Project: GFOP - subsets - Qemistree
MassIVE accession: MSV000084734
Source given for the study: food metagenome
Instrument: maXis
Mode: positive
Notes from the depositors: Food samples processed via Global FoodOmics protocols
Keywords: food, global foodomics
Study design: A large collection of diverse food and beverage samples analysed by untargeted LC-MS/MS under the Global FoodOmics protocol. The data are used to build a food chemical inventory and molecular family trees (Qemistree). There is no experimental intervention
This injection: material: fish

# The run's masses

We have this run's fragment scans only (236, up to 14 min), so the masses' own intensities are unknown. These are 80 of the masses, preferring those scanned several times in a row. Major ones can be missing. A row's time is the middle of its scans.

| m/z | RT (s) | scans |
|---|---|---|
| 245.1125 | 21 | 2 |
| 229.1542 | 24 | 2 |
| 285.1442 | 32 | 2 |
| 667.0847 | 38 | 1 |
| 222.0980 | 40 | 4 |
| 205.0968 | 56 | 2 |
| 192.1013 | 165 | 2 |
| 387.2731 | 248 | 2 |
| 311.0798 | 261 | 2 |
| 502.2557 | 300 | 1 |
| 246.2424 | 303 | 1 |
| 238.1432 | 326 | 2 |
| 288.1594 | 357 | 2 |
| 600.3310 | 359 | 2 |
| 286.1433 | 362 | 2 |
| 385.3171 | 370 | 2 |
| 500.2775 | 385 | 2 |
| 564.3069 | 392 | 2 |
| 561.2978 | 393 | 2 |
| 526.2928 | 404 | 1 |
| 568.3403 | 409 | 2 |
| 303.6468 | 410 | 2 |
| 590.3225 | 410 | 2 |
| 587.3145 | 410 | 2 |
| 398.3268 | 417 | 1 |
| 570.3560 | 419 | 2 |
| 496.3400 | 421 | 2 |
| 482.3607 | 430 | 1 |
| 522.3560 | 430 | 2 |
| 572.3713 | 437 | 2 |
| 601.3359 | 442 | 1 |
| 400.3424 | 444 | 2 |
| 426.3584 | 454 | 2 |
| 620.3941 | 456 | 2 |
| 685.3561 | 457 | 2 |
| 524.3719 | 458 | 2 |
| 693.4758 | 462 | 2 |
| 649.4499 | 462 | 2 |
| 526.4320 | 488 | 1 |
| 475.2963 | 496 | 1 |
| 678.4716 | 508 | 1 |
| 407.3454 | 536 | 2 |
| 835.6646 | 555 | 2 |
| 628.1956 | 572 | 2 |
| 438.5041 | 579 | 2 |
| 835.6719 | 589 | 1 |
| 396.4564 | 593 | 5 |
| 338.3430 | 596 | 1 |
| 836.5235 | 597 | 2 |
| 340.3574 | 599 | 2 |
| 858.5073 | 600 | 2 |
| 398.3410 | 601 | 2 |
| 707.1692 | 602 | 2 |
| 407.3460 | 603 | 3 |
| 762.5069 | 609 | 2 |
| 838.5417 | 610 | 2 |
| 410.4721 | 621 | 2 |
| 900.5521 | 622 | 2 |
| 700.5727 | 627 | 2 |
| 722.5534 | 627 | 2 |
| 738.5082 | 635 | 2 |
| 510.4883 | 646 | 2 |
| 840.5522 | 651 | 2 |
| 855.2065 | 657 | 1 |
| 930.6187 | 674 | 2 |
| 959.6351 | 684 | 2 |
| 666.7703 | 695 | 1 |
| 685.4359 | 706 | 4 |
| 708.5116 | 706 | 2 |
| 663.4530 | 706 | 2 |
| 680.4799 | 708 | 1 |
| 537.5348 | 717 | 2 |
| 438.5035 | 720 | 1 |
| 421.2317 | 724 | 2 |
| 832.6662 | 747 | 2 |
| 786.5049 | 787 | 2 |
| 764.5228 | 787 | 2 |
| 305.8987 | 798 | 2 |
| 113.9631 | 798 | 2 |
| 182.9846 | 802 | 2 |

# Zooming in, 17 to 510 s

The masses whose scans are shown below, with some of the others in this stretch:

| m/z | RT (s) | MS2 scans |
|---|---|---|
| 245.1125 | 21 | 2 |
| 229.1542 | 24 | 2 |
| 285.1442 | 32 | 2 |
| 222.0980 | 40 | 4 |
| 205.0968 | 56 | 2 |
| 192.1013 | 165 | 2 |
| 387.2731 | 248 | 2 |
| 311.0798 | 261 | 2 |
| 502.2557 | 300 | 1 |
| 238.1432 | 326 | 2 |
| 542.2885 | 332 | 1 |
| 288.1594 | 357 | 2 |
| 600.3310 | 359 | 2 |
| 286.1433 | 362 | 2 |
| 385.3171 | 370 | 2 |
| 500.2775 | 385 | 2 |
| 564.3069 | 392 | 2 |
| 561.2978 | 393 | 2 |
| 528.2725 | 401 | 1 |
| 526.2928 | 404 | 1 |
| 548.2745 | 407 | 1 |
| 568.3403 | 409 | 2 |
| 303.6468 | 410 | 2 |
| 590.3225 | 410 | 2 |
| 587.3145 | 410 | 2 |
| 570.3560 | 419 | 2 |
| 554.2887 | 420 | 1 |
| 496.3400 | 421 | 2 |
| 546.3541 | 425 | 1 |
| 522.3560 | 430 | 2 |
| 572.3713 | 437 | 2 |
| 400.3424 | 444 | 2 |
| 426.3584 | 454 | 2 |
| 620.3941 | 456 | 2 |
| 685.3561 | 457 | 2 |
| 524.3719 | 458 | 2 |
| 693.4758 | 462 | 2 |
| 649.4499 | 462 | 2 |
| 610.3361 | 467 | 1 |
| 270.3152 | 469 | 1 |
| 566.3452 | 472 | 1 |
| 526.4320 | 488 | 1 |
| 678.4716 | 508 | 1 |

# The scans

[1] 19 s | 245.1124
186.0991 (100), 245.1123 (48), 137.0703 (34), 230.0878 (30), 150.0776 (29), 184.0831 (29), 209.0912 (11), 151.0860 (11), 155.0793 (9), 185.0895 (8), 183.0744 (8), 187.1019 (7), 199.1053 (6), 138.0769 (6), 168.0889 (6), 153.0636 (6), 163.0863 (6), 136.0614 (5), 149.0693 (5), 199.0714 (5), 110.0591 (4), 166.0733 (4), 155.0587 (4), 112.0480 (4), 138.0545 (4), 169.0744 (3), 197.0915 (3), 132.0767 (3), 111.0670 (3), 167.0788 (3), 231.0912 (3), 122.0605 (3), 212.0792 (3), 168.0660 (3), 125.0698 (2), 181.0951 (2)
[M+H]+ of C10H16N2O5, probably Palythine, COC1=C(NCC(=O)O)CC(O)(CO)CC1=N. Likely class: Carboxylic acids and derivatives.
Ranked candidates for C10H16N2O5 [M+H]+:
- 0.81 Palythine, COC1=C(NCC(=O)O)CC(O)(CO)CC1=N
- 0.19 other
Annotated peaks:
- 245.1123: C10H17N2O5+ precursor
- 230.0878: C9H14N2O5+•
- 209.0912: C10H13N2O3+ (2 H2O lost)
- 199.0714: C8H11N2O4+ (C2H6O lost)
- 163.0863: C9H11N2O+
- 151.0860: C8H11N2O+ (C2H6O4 lost)
- 150.0776: C8H10N2O+•
- 137.0703: C7H9N2O+
- 110.0591: C6H8NO+

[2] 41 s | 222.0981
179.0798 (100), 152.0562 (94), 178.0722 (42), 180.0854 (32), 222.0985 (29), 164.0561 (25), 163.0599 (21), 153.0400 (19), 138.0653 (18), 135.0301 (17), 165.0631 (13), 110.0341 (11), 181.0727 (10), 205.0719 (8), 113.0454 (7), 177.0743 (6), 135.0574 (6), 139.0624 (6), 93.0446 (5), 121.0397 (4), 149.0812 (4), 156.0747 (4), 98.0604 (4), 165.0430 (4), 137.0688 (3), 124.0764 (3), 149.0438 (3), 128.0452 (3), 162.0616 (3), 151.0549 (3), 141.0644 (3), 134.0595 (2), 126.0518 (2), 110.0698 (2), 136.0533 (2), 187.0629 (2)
[M+H]+ of C9H11N5O2; best candidate, uncertain: 6-Acetylhomopterin, CC(=O)C1=Nc2c(nc(N)[nH]c2=O)NCC1.
Ranked candidates for C9H11N5O2 [M+H]+:
- 0.68 6-Acetylhomopterin, CC(=O)C1=Nc2c(nc(N)[nH]c2=O)NCC1
- 0.32 other
Annotated peaks:
- 222.0985: C9H12N5O2+ precursor
- 205.0719: C9H9N4O2+ (NH3 lost)
- 181.0727: C7H9N4O2+ (C2H3N lost)
- 179.0798: C7H9N5O+•
- 178.0722: C7H8N5O+ (C2H4O lost)
- 165.0631: C6H7N5O+•
- 164.0561: C6H6N5O+ (C3H6O lost)
- 163.0599: C7H7N4O+ (C2H5NO lost)
- 153.0400: C5H5N4O2+ (C4H7N lost)
- 152.0562: C5H6N5O+ (C4H6O lost)
- 149.0812: C7H9N4+ (C2H3NO2 lost)
- 138.0653: C6H8N3O+ (C3H4N2O lost)
- 135.0301: C5H3N4O+ (C4H9NO lost)
- 121.0397: C6H5N2O+
- 110.0341: C4H4N3O+
- 93.0446: C5H5N2+

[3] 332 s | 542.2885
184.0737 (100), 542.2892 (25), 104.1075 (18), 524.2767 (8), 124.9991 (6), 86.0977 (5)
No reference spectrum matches. Ranked ion formulas (unconfirmed): C27H45NO8P+, score 0.72; C32H41NNaO5+, score 0.19. The first would be C27H44NO8P as [M+H]+. If C27H45NO8P+: fragment formulas: 524.2767 C27H43NO7P+, 124.9991 C2H6O4P+, 104.1075 C5H14NO+.

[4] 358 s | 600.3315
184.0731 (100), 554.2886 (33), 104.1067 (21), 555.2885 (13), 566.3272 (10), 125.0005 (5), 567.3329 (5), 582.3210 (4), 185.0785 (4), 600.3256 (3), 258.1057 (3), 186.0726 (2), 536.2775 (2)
Probably PC 22:5;O, C30H50NO9P, as [M+H]+.
Annotated peaks:
- 600.3256: C30H51NO9P+ precursor
- 582.3210: C30H49NO8P+ (H2O lost)
- 554.2886: C28H45NO8P+ (C2H6O lost)
- 125.0005: C2H6O4P+
- 104.1067: C5H14NO+

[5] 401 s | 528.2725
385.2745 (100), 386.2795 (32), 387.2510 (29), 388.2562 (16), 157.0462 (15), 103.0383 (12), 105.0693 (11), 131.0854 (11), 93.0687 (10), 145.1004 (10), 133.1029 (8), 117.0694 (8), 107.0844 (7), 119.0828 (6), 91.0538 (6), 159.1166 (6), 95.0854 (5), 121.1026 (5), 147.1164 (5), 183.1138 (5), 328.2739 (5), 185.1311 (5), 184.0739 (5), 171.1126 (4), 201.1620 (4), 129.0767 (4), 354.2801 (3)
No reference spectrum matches. Formula: undetermined. Neutral losses: C2H8NO4P to 387.2510. Small ions: 159.1166 C12H15+, 145.1004 C11H13+, 131.0854 C10H11+, 117.0694 C9H9+, 105.0693 C8H9+, 103.0383 C4H7O3+, 95.0854 C7H11+, 91.0538 C7H7+.

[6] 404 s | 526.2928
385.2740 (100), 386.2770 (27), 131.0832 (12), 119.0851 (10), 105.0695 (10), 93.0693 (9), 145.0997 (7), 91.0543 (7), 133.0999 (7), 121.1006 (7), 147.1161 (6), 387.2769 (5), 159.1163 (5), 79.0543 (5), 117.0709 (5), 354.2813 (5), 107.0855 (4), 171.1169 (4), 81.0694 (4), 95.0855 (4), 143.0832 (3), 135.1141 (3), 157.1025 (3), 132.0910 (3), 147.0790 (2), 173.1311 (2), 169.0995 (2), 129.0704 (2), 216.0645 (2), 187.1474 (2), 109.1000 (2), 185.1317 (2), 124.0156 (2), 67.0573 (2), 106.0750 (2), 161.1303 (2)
lysophosphatidylethanolamine; LPE 22:6; C27H44NO7P; [M+H]+.
Annotated peaks:
- 385.2740: C25H37O3+
- 171.1169: C13H15+
- 159.1163: C12H15+
- 147.1161: C11H15+
- 145.0997: C11H13+
- 133.0999: C10H13+
- 121.1006: C9H13+
- 119.0851: C9H11+
- 107.0855: C8H11+
- 105.0695: C8H9+
- 93.0693: C7H9+
- 91.0543: C7H7+
- 79.0543: C6H7+

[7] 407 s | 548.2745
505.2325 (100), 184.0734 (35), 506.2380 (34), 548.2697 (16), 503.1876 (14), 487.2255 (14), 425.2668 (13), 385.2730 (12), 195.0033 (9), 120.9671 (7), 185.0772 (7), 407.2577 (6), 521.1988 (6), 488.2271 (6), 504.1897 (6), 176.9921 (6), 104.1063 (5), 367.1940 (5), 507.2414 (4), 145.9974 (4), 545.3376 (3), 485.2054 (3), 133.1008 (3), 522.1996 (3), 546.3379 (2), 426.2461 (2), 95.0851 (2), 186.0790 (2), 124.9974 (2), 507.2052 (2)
Appears at about the same time as scan 6, and together they fit one molecule, C27H44NO7P, as [M+H]+ there and [M+Na]+ here. So this ion is probably C27H44NNaO7P+.
Annotated peaks:
- 548.2697: C27H44NNaO7P+ precursor
- 505.2325: C25H39NaO7P+ (C2H5N lost)
- 195.0033: C3H9NaO6P+
- 176.9921: C3H7NaO5P+
- 145.9974: C2H6NNaO3P+
- 104.1063: C5H14NO+

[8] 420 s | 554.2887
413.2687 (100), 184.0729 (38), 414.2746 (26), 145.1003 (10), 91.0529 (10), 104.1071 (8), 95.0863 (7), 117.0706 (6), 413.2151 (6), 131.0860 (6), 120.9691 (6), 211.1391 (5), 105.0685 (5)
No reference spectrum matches. Formula: undetermined. Neutral losses: C2H8NO4P to 413.2687. Small ions: 145.1003 C11H13+, 131.0860 C10H11+, 117.0706 C9H9+, 104.1071 C5H14NO+, 95.0863 C7H11+.

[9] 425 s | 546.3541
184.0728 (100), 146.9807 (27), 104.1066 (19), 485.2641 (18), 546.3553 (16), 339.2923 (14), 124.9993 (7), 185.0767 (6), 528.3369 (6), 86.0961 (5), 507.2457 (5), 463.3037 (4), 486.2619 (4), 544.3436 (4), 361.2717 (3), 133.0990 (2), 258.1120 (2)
Tentative composition C26H54NNaO7P+. This spectrum alone may not be enough to confirm it.
Annotated peaks:
- 546.3553: C26H54NNaO7P+ precursor
- 339.2923: C24H37N+•
- 146.9807: C2H5NaO4P+
- 104.1066: C5H14NO+
- 86.0961: C5H12N+

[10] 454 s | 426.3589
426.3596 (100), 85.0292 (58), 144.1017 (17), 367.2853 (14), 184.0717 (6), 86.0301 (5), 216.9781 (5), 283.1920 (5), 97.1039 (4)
acylcarnitine; CAR 18:1; C25H47NO4; [M+H]+. Double-bond position and branching are not determined.
Annotated peaks:
- 426.3596: C25H48NO4+ precursor
- 367.2853: C22H39O4+ (C3H9N lost)
- 144.1017: C7H14NO2+
- 85.0292: C4H5O2+

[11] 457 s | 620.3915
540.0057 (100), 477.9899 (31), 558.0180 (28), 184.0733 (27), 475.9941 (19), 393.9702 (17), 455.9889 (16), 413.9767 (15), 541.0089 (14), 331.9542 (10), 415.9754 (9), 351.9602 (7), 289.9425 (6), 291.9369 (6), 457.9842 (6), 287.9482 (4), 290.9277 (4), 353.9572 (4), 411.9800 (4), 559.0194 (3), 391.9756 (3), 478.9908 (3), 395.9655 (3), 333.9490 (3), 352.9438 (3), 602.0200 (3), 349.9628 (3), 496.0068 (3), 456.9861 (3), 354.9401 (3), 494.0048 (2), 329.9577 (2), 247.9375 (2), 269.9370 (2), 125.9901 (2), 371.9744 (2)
Tentative composition C31H59NO9P+. This scan alone may not settle the call. Some main peaks are unassigned, so the spectrum may be mixed.

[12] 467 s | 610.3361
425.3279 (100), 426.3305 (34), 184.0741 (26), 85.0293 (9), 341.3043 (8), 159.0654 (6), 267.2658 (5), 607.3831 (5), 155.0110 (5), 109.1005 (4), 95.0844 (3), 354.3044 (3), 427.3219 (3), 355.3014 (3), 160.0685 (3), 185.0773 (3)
A weak lead: PS 22:1;O, C28H52NO11P, [M+H]+.
Annotated peaks:
- 425.3279: C25H45O5+
- 341.3043: C21H41O3+
- 267.2658: C18H35O+
- 159.0654: C7H11O4+
- 155.0110: C3H8O5P+
- 109.1005: C8H13+
- 85.0293: C4H5O2+

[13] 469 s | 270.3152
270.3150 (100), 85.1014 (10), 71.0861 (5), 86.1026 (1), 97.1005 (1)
Composition C18H40N+; not identified further. Likely class: Organonitrogen compounds.
Annotated peaks:
- 270.3150: C18H40N+ precursor
- 97.1005: C7H13+
- 85.1014: C6H13+
- 71.0861: C5H11+

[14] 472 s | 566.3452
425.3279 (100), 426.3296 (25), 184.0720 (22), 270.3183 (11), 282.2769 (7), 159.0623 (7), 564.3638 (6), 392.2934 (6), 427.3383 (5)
Composition C27H53NO9P+; not identified further. Likely class: Glycerophospholipids.
Annotated peaks:
- 427.3383: C25H47O5+
- 425.3279: C25H45O5+
- 392.2934: C20H43NO4P+
- 282.2769: C18H36NO+

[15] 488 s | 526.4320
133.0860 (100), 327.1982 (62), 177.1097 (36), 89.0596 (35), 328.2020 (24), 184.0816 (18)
Ion C27H60NO8+, likely [M+NH4]+ of C27H56O8; structure open. Likely class: Organooxygen compounds.
Ranked candidates for C27H56O8 [M+NH4]+:
- 0.19 CCCCCCCCCCCCCOCCOCCOCCOCCOCCOCCOCCO
- 0.10 CCCCCCCCCCCC(C)OCCOCCOCCOCCOCCOCCOCCO (in silico)
- 0.71 other

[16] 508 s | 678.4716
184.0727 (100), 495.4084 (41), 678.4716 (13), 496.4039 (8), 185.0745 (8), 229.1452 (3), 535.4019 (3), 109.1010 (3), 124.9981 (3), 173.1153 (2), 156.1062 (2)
Ion C35H69NO9P+, likely [M+H]+ of C35H68NO9P; structure open. Likely class: Glycerophospholipids.

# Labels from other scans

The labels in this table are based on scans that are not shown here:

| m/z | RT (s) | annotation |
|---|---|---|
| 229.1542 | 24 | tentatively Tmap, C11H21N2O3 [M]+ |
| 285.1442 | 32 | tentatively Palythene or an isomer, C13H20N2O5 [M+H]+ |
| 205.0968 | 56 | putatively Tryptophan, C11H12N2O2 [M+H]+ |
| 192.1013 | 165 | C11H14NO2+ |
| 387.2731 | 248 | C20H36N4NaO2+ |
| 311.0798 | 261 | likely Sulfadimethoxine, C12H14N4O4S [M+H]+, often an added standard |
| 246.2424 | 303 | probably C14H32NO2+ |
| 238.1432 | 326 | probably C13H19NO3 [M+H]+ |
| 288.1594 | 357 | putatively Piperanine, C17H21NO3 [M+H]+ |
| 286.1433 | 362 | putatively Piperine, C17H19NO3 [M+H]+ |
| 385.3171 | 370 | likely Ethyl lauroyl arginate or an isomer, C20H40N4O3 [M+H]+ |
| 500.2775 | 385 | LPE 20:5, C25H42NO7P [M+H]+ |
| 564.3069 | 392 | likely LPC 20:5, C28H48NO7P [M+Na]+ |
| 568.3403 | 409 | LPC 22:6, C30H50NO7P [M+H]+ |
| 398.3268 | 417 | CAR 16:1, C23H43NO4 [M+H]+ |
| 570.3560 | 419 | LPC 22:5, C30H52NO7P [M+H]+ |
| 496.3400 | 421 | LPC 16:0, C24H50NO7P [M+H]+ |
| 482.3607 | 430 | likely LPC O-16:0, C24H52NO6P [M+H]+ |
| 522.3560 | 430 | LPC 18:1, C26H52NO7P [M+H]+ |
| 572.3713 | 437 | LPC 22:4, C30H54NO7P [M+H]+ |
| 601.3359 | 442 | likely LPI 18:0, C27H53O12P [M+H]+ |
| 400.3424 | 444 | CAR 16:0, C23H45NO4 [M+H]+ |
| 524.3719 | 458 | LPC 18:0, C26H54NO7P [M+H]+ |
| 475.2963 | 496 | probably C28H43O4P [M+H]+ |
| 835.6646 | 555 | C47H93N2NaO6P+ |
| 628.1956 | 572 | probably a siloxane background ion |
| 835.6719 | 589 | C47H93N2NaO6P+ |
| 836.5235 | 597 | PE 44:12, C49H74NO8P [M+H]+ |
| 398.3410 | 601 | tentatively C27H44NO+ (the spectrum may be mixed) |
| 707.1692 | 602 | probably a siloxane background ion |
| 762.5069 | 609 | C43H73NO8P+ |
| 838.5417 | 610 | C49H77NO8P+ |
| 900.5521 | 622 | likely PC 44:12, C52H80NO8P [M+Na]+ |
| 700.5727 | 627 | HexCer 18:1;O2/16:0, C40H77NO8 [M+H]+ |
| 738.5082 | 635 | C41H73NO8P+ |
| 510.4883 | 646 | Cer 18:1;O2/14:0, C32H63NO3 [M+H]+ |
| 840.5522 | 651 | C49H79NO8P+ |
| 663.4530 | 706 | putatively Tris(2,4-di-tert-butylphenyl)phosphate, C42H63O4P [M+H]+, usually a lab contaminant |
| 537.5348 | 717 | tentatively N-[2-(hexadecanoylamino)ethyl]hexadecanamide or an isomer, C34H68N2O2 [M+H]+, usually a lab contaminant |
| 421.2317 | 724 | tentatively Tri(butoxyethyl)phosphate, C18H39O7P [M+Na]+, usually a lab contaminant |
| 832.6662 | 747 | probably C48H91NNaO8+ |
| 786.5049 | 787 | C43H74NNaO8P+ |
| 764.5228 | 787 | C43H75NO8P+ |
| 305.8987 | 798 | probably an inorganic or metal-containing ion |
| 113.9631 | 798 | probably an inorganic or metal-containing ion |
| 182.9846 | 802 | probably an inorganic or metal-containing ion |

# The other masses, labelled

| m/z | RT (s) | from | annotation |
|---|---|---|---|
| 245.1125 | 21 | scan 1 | likely Palythine, C10H16N2O5 [M+H]+ |
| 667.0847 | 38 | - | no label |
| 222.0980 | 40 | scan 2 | tentatively 6-Acetylhomopterin, C9H11N5O2 [M+H]+ |
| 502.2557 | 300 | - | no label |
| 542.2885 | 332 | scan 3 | no label |
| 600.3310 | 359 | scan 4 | likely PC 22:5;O, C30H50NO9P [M+H]+ |
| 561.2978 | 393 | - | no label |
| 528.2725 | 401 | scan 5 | no label |
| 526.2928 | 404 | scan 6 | LPE 22:6, C27H44NO7P [M+H]+ |
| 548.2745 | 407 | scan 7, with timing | probably [M+Na]+ of the molecule that gives 526.2928 (LPE 22:6) |
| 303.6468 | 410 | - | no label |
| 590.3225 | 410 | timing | probably [M+Na]+ of the molecule that gives 568.3403 (LPC 22:6) |
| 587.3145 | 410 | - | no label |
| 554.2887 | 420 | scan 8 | no label |
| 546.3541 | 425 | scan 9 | tentatively C26H54NNaO7P+ |
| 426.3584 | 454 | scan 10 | CAR 18:1, C25H47NO4 [M+H]+ |
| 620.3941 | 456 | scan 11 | tentatively C31H59NO9P+ (the spectrum may be mixed) |
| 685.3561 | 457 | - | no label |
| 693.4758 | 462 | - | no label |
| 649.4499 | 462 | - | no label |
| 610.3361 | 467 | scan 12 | tentatively PS 22:1;O, C28H52NO11P [M+H]+ |
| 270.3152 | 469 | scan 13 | C18H40N+ |
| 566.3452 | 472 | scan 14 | C27H53NO9P+ |
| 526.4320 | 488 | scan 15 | probably C27H56O8 [M+NH4]+ |
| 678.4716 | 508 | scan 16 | probably C35H68NO9P [M+H]+ |
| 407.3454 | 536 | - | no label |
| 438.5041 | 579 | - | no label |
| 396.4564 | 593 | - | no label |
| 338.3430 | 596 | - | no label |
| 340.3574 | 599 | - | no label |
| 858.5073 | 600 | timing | probably [M+Na]+ of the molecule that gives 836.5235 (PE 44:12) |
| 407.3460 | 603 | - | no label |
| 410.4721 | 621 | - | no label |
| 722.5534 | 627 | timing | probably [M+Na]+ of the molecule that gives 700.5727 (HexCer 18:1;O2/16:0) |
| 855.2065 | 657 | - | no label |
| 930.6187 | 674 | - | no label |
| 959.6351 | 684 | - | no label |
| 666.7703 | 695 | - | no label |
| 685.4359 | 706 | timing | probably [M+Na]+ of the molecule that gives 663.4530 (putatively Tris(2,4-di-tert-butylphenyl)phosphate), usually a lab contaminant |
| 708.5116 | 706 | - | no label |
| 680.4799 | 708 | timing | probably [M+NH4]+ of the molecule that gives 663.4530 (putatively Tris(2,4-di-tert-butylphenyl)phosphate), usually a lab contaminant |
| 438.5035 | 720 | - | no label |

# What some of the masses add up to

- At 404 s, 2 masses probably come from one molecule, LPE 22:6 (C27H44NO7P): 526.2928 [M+H]+ and 548.2745 [M+Na]+.
- At 409 s, 2 masses probably come from one molecule, LPC 22:6 (C30H50NO7P): 568.3403 [M+H]+ and 590.3225 [M+Na]+.
- At 597 s, 2 masses probably come from one molecule, PE 44:12 (C49H74NO8P): 836.5235 [M+H]+ and 858.5073 [M+Na]+.
- At 627 s, 2 masses probably come from one molecule, HexCer 18:1;O2/16:0 (C40H77NO8): 700.5727 [M+H]+ and 722.5534 [M+Na]+.
- At 706 s, 3 masses probably come from one molecule, putatively Tris(2,4-di-tert-butylphenyl)phosphate (C42H63O4P), usually a lab contaminant: 663.4530 [M+H]+, 685.4359 [M+Na]+ and 680.4799 [M+NH4]+.